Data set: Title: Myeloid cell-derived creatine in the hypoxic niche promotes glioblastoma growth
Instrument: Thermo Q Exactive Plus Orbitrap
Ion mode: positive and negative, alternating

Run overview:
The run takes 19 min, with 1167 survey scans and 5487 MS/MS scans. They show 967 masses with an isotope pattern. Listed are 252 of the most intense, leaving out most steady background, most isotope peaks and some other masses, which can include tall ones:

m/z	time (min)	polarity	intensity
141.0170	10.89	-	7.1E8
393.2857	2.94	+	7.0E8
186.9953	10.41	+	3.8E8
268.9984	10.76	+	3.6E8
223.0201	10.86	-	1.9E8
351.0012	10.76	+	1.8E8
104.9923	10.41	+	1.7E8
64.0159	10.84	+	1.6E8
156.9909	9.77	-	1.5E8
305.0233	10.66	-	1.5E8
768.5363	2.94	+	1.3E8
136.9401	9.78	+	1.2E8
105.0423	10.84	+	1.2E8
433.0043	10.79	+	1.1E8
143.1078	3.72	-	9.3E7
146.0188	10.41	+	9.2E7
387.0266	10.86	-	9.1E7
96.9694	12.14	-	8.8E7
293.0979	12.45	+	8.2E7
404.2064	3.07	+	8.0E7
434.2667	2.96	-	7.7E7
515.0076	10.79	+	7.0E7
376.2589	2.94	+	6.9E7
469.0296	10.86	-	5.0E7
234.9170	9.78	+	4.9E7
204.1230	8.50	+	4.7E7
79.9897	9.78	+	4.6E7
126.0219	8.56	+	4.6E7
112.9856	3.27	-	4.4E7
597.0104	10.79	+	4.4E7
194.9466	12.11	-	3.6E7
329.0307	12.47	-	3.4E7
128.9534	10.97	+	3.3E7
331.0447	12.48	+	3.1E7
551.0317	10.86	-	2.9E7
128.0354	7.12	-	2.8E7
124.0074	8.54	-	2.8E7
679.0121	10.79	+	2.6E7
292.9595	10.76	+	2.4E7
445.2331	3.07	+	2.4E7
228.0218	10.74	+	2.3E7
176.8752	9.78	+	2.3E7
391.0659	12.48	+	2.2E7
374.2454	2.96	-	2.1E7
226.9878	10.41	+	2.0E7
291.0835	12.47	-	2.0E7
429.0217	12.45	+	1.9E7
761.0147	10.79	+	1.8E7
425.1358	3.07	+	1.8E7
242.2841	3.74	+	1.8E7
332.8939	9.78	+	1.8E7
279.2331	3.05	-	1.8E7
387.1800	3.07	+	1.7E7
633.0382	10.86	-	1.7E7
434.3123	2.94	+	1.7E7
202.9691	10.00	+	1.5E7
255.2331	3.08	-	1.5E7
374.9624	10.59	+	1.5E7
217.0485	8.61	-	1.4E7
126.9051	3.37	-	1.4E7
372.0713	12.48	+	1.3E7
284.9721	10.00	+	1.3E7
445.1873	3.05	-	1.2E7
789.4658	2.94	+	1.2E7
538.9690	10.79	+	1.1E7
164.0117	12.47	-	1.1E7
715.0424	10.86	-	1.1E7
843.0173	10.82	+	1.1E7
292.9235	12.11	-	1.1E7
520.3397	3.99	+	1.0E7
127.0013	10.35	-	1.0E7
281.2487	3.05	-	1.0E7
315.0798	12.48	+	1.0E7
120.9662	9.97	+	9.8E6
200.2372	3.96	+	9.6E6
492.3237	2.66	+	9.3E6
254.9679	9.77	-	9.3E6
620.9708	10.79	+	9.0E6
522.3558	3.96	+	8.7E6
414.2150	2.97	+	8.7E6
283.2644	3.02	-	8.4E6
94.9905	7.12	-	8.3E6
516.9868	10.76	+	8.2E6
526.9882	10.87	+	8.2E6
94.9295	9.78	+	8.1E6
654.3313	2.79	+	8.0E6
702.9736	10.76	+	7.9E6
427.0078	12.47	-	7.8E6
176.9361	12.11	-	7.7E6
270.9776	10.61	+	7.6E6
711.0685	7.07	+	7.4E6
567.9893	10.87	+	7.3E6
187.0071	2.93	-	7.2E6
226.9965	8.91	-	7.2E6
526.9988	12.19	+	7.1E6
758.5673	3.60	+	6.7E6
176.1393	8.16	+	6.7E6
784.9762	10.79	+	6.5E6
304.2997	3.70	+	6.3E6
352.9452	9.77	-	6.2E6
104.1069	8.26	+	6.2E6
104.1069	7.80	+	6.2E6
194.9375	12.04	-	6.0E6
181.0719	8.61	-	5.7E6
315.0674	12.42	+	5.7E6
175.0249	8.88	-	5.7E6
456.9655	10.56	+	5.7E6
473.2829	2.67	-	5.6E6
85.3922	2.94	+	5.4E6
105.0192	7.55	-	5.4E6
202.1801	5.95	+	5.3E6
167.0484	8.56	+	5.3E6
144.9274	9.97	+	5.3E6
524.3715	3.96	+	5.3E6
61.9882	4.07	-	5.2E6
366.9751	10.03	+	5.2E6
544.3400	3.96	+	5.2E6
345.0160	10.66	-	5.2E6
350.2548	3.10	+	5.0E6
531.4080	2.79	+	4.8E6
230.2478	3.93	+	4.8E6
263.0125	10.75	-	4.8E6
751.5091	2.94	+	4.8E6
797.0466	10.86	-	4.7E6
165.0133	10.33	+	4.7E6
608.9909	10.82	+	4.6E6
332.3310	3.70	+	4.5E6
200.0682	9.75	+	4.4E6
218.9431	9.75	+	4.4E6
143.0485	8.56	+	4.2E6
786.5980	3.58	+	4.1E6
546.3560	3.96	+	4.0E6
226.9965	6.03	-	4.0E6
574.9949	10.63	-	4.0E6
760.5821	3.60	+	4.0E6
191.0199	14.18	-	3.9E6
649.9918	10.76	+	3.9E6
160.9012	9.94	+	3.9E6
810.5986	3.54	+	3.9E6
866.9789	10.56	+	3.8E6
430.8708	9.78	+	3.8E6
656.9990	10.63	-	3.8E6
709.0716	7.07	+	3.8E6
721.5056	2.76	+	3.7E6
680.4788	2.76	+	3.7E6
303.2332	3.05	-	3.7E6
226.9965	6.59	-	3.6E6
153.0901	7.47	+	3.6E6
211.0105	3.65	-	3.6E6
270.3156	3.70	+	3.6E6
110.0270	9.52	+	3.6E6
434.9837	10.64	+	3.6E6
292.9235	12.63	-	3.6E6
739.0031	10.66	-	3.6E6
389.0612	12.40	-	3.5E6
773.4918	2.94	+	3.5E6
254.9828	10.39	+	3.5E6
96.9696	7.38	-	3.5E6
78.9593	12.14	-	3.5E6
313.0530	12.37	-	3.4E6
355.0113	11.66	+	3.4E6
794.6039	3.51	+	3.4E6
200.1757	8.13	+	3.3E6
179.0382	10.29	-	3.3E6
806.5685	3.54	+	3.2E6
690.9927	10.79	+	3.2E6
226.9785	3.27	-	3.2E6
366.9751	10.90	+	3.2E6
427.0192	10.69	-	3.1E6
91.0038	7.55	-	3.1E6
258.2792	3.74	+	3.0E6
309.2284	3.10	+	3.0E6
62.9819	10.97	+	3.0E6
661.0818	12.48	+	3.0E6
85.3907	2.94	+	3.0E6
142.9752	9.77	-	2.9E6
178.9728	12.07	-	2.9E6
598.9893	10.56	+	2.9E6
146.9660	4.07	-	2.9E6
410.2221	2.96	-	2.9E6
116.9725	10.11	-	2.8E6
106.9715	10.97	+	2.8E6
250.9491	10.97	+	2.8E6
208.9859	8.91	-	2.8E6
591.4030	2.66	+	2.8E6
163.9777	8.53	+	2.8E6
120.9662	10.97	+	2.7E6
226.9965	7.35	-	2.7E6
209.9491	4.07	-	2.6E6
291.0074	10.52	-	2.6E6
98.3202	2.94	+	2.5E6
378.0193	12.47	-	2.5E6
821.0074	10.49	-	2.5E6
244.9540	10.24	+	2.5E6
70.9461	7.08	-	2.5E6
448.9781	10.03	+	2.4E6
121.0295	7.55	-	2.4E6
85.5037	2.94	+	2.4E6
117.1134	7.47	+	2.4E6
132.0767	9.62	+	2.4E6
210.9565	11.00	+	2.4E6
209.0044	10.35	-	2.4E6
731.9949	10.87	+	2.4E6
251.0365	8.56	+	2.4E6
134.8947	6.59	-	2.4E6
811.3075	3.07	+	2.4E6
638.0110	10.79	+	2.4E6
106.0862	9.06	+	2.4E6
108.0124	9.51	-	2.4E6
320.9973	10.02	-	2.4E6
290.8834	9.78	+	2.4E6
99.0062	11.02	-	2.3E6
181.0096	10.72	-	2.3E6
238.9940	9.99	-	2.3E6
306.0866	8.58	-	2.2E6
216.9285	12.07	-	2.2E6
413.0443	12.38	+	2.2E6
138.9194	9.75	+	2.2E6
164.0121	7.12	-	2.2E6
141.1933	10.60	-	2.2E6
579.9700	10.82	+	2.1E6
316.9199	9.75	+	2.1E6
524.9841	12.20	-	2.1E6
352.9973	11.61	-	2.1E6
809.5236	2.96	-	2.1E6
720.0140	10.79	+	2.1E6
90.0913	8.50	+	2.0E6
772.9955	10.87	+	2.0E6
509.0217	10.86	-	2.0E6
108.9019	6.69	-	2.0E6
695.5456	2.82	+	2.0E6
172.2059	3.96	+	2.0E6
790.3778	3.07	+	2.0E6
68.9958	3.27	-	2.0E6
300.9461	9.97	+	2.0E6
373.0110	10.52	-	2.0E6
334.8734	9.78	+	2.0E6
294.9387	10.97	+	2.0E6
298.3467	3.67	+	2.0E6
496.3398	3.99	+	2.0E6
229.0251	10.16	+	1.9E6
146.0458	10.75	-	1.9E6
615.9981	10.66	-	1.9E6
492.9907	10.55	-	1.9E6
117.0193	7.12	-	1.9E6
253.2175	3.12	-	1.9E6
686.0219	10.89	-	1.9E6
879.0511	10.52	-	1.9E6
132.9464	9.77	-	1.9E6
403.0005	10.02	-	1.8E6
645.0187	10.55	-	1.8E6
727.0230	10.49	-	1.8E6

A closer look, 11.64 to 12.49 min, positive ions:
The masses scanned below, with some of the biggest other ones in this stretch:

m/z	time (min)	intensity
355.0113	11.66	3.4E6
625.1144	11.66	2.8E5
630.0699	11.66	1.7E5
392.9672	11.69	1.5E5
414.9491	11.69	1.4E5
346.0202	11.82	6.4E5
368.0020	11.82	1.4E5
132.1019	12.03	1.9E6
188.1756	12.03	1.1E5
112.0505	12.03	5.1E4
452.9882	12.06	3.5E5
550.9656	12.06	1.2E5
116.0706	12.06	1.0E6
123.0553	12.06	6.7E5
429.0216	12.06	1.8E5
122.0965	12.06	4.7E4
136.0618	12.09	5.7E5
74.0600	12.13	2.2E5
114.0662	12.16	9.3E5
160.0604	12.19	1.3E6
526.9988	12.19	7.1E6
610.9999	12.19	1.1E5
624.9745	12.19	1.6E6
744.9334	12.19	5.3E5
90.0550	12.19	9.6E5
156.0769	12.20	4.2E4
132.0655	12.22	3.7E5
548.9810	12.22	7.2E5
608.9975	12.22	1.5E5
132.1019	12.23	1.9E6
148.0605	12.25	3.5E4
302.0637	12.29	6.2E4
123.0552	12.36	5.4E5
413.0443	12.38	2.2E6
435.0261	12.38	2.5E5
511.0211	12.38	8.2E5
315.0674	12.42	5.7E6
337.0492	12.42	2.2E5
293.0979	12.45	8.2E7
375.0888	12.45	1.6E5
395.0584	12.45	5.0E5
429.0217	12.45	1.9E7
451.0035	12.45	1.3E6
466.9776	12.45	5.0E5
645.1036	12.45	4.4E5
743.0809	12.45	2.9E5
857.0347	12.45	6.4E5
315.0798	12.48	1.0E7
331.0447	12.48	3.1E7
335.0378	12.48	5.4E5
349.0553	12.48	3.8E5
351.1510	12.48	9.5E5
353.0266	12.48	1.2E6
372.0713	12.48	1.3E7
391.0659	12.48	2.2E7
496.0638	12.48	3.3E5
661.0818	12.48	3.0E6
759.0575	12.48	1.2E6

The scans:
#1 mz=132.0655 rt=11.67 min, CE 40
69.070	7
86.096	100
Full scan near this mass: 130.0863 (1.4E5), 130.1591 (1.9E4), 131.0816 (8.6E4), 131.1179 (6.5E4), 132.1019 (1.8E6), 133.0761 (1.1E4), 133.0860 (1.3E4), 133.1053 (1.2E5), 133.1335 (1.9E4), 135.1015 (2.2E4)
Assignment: Ion formula probably C5H10NO3+. The call may need more than this one scan. Much of the strong signal is not assigned to this ion. The spectrum may be mixed.

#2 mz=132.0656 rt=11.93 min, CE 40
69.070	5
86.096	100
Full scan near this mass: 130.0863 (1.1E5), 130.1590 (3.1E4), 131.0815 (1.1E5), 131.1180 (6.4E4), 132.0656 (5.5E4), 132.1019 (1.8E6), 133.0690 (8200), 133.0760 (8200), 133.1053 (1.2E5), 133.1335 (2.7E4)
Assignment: The ion is C5H10NO3+. A better scan would help confirm this. Much of the strong signal is not assigned to this ion. The spectrum may be mixed.

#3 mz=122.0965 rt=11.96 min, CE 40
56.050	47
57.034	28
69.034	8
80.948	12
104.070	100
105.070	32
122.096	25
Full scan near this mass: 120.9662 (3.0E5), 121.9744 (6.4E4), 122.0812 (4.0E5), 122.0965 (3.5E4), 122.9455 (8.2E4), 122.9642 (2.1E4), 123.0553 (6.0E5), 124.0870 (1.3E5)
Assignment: The ion is C8H12N+. The spectrum may be mixed.

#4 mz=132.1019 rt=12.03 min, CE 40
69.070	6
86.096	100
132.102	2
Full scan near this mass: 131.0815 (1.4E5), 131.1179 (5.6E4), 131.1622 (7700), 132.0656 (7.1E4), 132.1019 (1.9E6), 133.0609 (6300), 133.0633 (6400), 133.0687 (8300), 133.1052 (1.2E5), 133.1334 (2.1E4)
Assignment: [M+H]+ of C6H13NO2; a weak lead is Isoleucine, CCC(C)C(N)C(=O)O or something close to it. Class: Carboxylic acids and derivatives.
Peak assignments:
132.102 C6H14NO2+ precursor
86.096 C5H12N+ (loss of CH2O2)
69.070 C5H9+ (loss of CH5NO2)

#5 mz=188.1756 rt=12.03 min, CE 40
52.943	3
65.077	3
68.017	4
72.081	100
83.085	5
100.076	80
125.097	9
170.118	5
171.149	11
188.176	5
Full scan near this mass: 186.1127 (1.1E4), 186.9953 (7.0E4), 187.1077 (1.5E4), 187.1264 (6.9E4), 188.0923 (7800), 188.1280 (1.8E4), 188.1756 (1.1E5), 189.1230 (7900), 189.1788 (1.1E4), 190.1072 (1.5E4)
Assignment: Likely N1-Acetylspermidine, CC(=O)NCCCNCCCCN or a close isomer (C9H21N3O, [M+H]+). Class: Carboximidic acids and derivatives.
Possible structures for C9H21N3O [M+H]+ (probability):
N1-Acetylspermidine, CC(=O)NCCCNCCCCN 0.35
other 0.65
Peak assignments:
188.176 C9H22N3O+ precursor
171.149 C9H19N2O+ (loss of NH3)
100.076 C5H10NO+ (loss of C4H12N2)
83.085 C6H11+ (loss of C3H11N3O)
72.081 C4H10N+ (loss of C5H12N2O)

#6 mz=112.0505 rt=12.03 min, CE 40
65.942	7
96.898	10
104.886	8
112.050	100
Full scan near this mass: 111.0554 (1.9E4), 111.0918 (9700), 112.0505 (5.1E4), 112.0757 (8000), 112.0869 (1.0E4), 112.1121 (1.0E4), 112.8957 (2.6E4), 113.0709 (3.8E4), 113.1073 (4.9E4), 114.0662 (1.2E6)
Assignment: Ion formula probably C4H6N3O+.

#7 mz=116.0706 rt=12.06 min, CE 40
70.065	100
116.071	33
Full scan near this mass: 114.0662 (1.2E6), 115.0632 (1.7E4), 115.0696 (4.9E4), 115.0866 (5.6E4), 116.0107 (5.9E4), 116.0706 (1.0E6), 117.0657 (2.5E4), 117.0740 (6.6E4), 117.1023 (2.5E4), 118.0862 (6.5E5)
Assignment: C5H9NO2, seen as [M+H]+; assigned to Proline, O=C(O)C1CCCN1. Class: Carboxylic acids and derivatives. A better scan would help confirm this.
Possible structures for C5H9NO2 [M+H]+ (probability):
Proline, O=C(O)C1CCCN1 0.90
other 0.10
Peak assignments:
116.071 C5H10NO2+ precursor
70.065 C4H8N+ pyrrolinium (proline/pyrrolidine immonium)

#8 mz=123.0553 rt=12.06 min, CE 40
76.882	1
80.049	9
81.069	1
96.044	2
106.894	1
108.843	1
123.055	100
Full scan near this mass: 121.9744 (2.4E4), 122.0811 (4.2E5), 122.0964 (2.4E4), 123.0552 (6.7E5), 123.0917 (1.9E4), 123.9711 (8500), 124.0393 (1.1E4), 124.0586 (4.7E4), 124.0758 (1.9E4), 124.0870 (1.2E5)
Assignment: Tentatively Nicotinamide, NC(=O)c1cccnc1 (C6H6N2O, [M+H]+).
Possible structures for C6H6N2O [M+H]+ (probability):
Nicotinamide, NC(=O)c1cccnc1 0.61
Isonicotinamide, NC(=O)c1ccncc1 0.34
other 0.05
Peak assignments:
123.055 C6H7N2O+ precursor
96.044 C5H6NO+ (loss of HCN)
80.049 C5H6N+ (loss of HNCO)

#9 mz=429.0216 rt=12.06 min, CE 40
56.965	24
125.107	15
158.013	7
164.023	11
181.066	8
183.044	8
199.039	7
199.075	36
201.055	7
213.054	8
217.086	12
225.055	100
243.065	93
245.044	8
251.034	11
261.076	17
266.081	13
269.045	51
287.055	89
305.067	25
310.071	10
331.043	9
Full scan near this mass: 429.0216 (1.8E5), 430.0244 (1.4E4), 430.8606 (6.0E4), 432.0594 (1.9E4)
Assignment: Likely calcium adduct ion: CaC14H15NO12+.

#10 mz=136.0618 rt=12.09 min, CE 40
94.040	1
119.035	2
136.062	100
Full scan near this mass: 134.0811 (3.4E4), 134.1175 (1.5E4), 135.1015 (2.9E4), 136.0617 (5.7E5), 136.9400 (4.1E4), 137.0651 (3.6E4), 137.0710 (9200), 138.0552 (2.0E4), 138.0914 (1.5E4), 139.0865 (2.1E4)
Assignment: The ion is C5H6N5+.
Peak assignments:
136.062 C5H6N5+ precursor
119.035 C5H3N4+ (loss of NH3)
94.040 C4H4N3+ (loss of CH2N2)

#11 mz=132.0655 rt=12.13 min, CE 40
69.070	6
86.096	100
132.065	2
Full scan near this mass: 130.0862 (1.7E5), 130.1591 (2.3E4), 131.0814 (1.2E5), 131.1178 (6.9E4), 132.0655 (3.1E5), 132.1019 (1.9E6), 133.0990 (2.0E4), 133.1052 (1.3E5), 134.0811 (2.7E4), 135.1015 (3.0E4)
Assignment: Ion formula probably C5H10NO3+. Possibly formed in the source. Much of the strong signal is not assigned to this ion. The spectrum may be mixed.

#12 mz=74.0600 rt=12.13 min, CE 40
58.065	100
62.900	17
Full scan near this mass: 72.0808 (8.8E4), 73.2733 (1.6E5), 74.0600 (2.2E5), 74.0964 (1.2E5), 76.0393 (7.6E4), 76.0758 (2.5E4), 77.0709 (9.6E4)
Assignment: The ion is C3H8NO+. A better scan would help confirm this.

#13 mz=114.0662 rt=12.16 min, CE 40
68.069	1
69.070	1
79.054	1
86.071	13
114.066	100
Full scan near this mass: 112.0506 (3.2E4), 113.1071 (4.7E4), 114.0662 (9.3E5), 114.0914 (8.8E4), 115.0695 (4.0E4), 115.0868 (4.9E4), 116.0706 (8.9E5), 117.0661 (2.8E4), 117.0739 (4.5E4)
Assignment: Likely formula C4H7N3O ([M+H]+, ion C4H8N3O+).
Peak assignments:
114.066 C4H8N3O+ precursor
86.071 C3H8N3+ (loss of CO)

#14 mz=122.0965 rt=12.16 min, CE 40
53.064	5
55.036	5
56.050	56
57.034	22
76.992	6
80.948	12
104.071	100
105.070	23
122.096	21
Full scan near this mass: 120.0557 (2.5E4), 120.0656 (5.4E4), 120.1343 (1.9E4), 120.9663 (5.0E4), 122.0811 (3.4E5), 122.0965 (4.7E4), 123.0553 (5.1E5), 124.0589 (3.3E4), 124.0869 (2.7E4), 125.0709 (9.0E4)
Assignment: The ion is C8H12N+. The spectrum may be mixed.

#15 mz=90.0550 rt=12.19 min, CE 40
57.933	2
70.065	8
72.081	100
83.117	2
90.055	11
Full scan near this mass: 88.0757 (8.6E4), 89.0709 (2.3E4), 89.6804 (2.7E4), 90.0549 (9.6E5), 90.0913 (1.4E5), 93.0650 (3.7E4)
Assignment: Ion formula probably C3H8NO2+. Much of the strong signal is not assigned to this ion.

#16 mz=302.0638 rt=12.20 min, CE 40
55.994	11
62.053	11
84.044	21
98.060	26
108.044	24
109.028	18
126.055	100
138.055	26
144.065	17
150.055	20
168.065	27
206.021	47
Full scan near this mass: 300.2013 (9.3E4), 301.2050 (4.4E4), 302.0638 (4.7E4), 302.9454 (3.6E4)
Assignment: [M+H]+ of C8H16NO9P, probably N-Acetyl-D-Glucosamine 6-Phosphate, CC(=O)NC1C(O)OC(COP(=O)(O)O)C(O)C1O.
Possible structures for C8H16NO9P [M+H]+ (probability):
N-Acetyl-D-Glucosamine 6-Phosphate, CC(=O)NC1C(O)OC(COP(=O)(O)O)C(O)C1O 0.71
CC(=O)NC(C=O)C(O)C(O)C(O)COP(=O)(O)O 0.03
other 0.26
Peak assignments:
206.021 C6H9NO5P+
150.055 C8H8NO2+
144.065 C6H10NO3+ (loss of C2H7O6P)
138.055 C7H8NO2+
126.055 C6H8NO2+
109.028 C6H5O2+
108.044 C6H6NO+
98.060 C5H8NO+
84.044 C4H6NO+

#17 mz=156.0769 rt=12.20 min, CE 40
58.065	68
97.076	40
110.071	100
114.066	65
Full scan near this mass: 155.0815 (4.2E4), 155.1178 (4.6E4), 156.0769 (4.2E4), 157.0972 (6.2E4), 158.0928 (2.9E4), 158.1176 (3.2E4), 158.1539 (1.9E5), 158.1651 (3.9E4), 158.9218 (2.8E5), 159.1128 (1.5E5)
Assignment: Likely formula C6H9N3O2 ([M+H]+, ion C6H10N3O2+).
Possible structures for C6H9N3O2 [M+H]+ (probability):
histidine, NC(Cc1c[nH]cn1)C(=O)O 0.17
other 0.83
Peak assignments:
114.066 C4H8N3O+ (loss of C2H2O)
110.071 C5H8N3+ (loss of CH2O2)
97.076 C5H9N2+ (loss of CHNO2)
58.065 C3H8N+ (loss of C3H2N2O2)

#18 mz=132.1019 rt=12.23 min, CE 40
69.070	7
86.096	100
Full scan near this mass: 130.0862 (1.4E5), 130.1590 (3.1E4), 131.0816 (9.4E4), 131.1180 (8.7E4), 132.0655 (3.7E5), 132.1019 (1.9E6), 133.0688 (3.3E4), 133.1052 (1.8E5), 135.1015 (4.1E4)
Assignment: [M+H]+ of C6H13NO2; a weak lead is Isoleucine, CCC(C)C(N)C(=O)O or something close to it. Class: Carboxylic acids and derivatives.
Peak assignments:
86.096 C5H12N+ (loss of CH2O2)
69.070 C5H9+ (loss of CH5NO2)

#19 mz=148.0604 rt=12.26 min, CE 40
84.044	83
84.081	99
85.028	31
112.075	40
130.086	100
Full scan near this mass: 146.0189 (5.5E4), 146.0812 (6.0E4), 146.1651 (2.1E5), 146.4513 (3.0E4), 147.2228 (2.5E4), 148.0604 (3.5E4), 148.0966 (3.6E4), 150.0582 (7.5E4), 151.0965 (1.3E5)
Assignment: Likely formula C5H9NO4 ([M+H]+, ion C5H10NO4+). The spectrum may be mixed.

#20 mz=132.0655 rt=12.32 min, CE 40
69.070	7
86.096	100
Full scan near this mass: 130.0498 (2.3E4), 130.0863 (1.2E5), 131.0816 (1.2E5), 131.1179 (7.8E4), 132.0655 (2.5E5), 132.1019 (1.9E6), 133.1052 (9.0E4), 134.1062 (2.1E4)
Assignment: The ion is C5H10NO3+. A better scan would help confirm this. Much of the strong signal is not assigned to this ion. The spectrum may be mixed.

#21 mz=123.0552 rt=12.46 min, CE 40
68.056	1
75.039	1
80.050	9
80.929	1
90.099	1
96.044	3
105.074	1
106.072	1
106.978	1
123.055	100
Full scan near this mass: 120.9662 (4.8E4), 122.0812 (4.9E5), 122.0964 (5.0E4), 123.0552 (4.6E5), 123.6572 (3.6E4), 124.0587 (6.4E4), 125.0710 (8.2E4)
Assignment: [M+H]+ of C6H6N2O, probably Nicotinamide, NC(=O)c1cccnc1. Class: Pyridines and derivatives. A better scan would help confirm this.
Possible structures for C6H6N2O [M+H]+ (probability):
Nicotinamide, NC(=O)c1cccnc1 0.85
other 0.15
Peak assignments:
123.055 C6H7N2O+ precursor
96.044 C5H6NO+ (loss of HCN)
80.050 C5H6N+ (loss of HNCO)

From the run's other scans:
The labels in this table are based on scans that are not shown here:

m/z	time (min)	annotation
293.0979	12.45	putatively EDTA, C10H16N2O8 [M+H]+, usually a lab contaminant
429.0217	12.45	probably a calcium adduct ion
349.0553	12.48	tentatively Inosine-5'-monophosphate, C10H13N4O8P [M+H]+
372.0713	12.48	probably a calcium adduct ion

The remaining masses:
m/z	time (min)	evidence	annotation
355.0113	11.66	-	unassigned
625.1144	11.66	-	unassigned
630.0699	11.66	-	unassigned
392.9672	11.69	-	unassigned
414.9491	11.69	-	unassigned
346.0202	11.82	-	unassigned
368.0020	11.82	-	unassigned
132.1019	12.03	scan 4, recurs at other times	tentatively Isoleucine or an isomer, C6H13NO2 [M+H]+ (perhaps background, or a peak's tail)
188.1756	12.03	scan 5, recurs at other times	likely N1-Acetylspermidine or an isomer, C9H21N3O [M+H]+ (perhaps background, or a peak's tail)
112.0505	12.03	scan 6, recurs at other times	tentatively C4H6N3O+ (perhaps background, or a peak's tail)
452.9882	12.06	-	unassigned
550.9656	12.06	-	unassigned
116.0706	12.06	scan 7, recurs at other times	likely Proline, C5H9NO2 [M+H]+ (perhaps background, or a peak's tail)
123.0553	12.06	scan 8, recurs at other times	tentatively Nicotinamide, C6H6N2O [M+H]+ (perhaps background, or a peak's tail)
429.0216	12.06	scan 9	probably a calcium adduct ion
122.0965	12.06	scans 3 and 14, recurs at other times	probably C8H12N+ (the spectrum may be mixed) (perhaps background, or a peak's tail)
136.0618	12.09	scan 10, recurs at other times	C5H6N5+ (perhaps background, or a peak's tail)
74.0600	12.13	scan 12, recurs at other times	probably C3H8NO+ (perhaps background, or a peak's tail)
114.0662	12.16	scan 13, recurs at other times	probably C4H7N3O [M+H]+ (perhaps background, or a peak's tail)
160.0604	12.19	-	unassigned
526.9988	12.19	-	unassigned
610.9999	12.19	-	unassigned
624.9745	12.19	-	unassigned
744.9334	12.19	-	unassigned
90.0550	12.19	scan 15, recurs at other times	tentatively C3H8NO2+ (the spectrum may be mixed) (perhaps background, or a peak's tail)
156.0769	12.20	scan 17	probably C6H9N3O2 [M+H]+
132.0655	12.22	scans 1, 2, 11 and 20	tentatively C5H10NO3+ (the spectrum may be mixed)
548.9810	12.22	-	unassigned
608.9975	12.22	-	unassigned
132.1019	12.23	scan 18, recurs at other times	tentatively Isoleucine or an isomer, C6H13NO2 [M+H]+ (perhaps background, or a peak's tail)
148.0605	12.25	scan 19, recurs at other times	probably C5H9NO4 [M+H]+ (the spectrum may be mixed) (perhaps background, or a peak's tail)
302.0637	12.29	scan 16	likely N-Acetyl-D-Glucosamine 6-Phosphate, C8H16NO9P [M+H]+
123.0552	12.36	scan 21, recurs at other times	likely Nicotinamide, C6H6N2O [M+H]+ (perhaps background, or a peak's tail)
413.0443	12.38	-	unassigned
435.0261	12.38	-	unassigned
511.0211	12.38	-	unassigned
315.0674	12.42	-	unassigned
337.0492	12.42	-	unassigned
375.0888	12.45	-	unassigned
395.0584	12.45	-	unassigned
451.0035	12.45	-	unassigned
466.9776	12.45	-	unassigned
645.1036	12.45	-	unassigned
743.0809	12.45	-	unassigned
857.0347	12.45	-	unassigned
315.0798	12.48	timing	probably [M+Na]+ of the molecule that gives 293.0979 (putatively EDTA), usually a lab contaminant
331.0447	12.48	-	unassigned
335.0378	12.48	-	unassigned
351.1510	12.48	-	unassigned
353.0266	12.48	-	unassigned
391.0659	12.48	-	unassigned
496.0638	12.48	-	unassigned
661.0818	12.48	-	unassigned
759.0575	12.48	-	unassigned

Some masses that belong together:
- At 12.45 min, 2 masses probably come from one molecule, putatively EDTA (C10H16N2O8), usually a lab contaminant: 293.0979 [M+H]+ and 315.0798 [M+Na]+.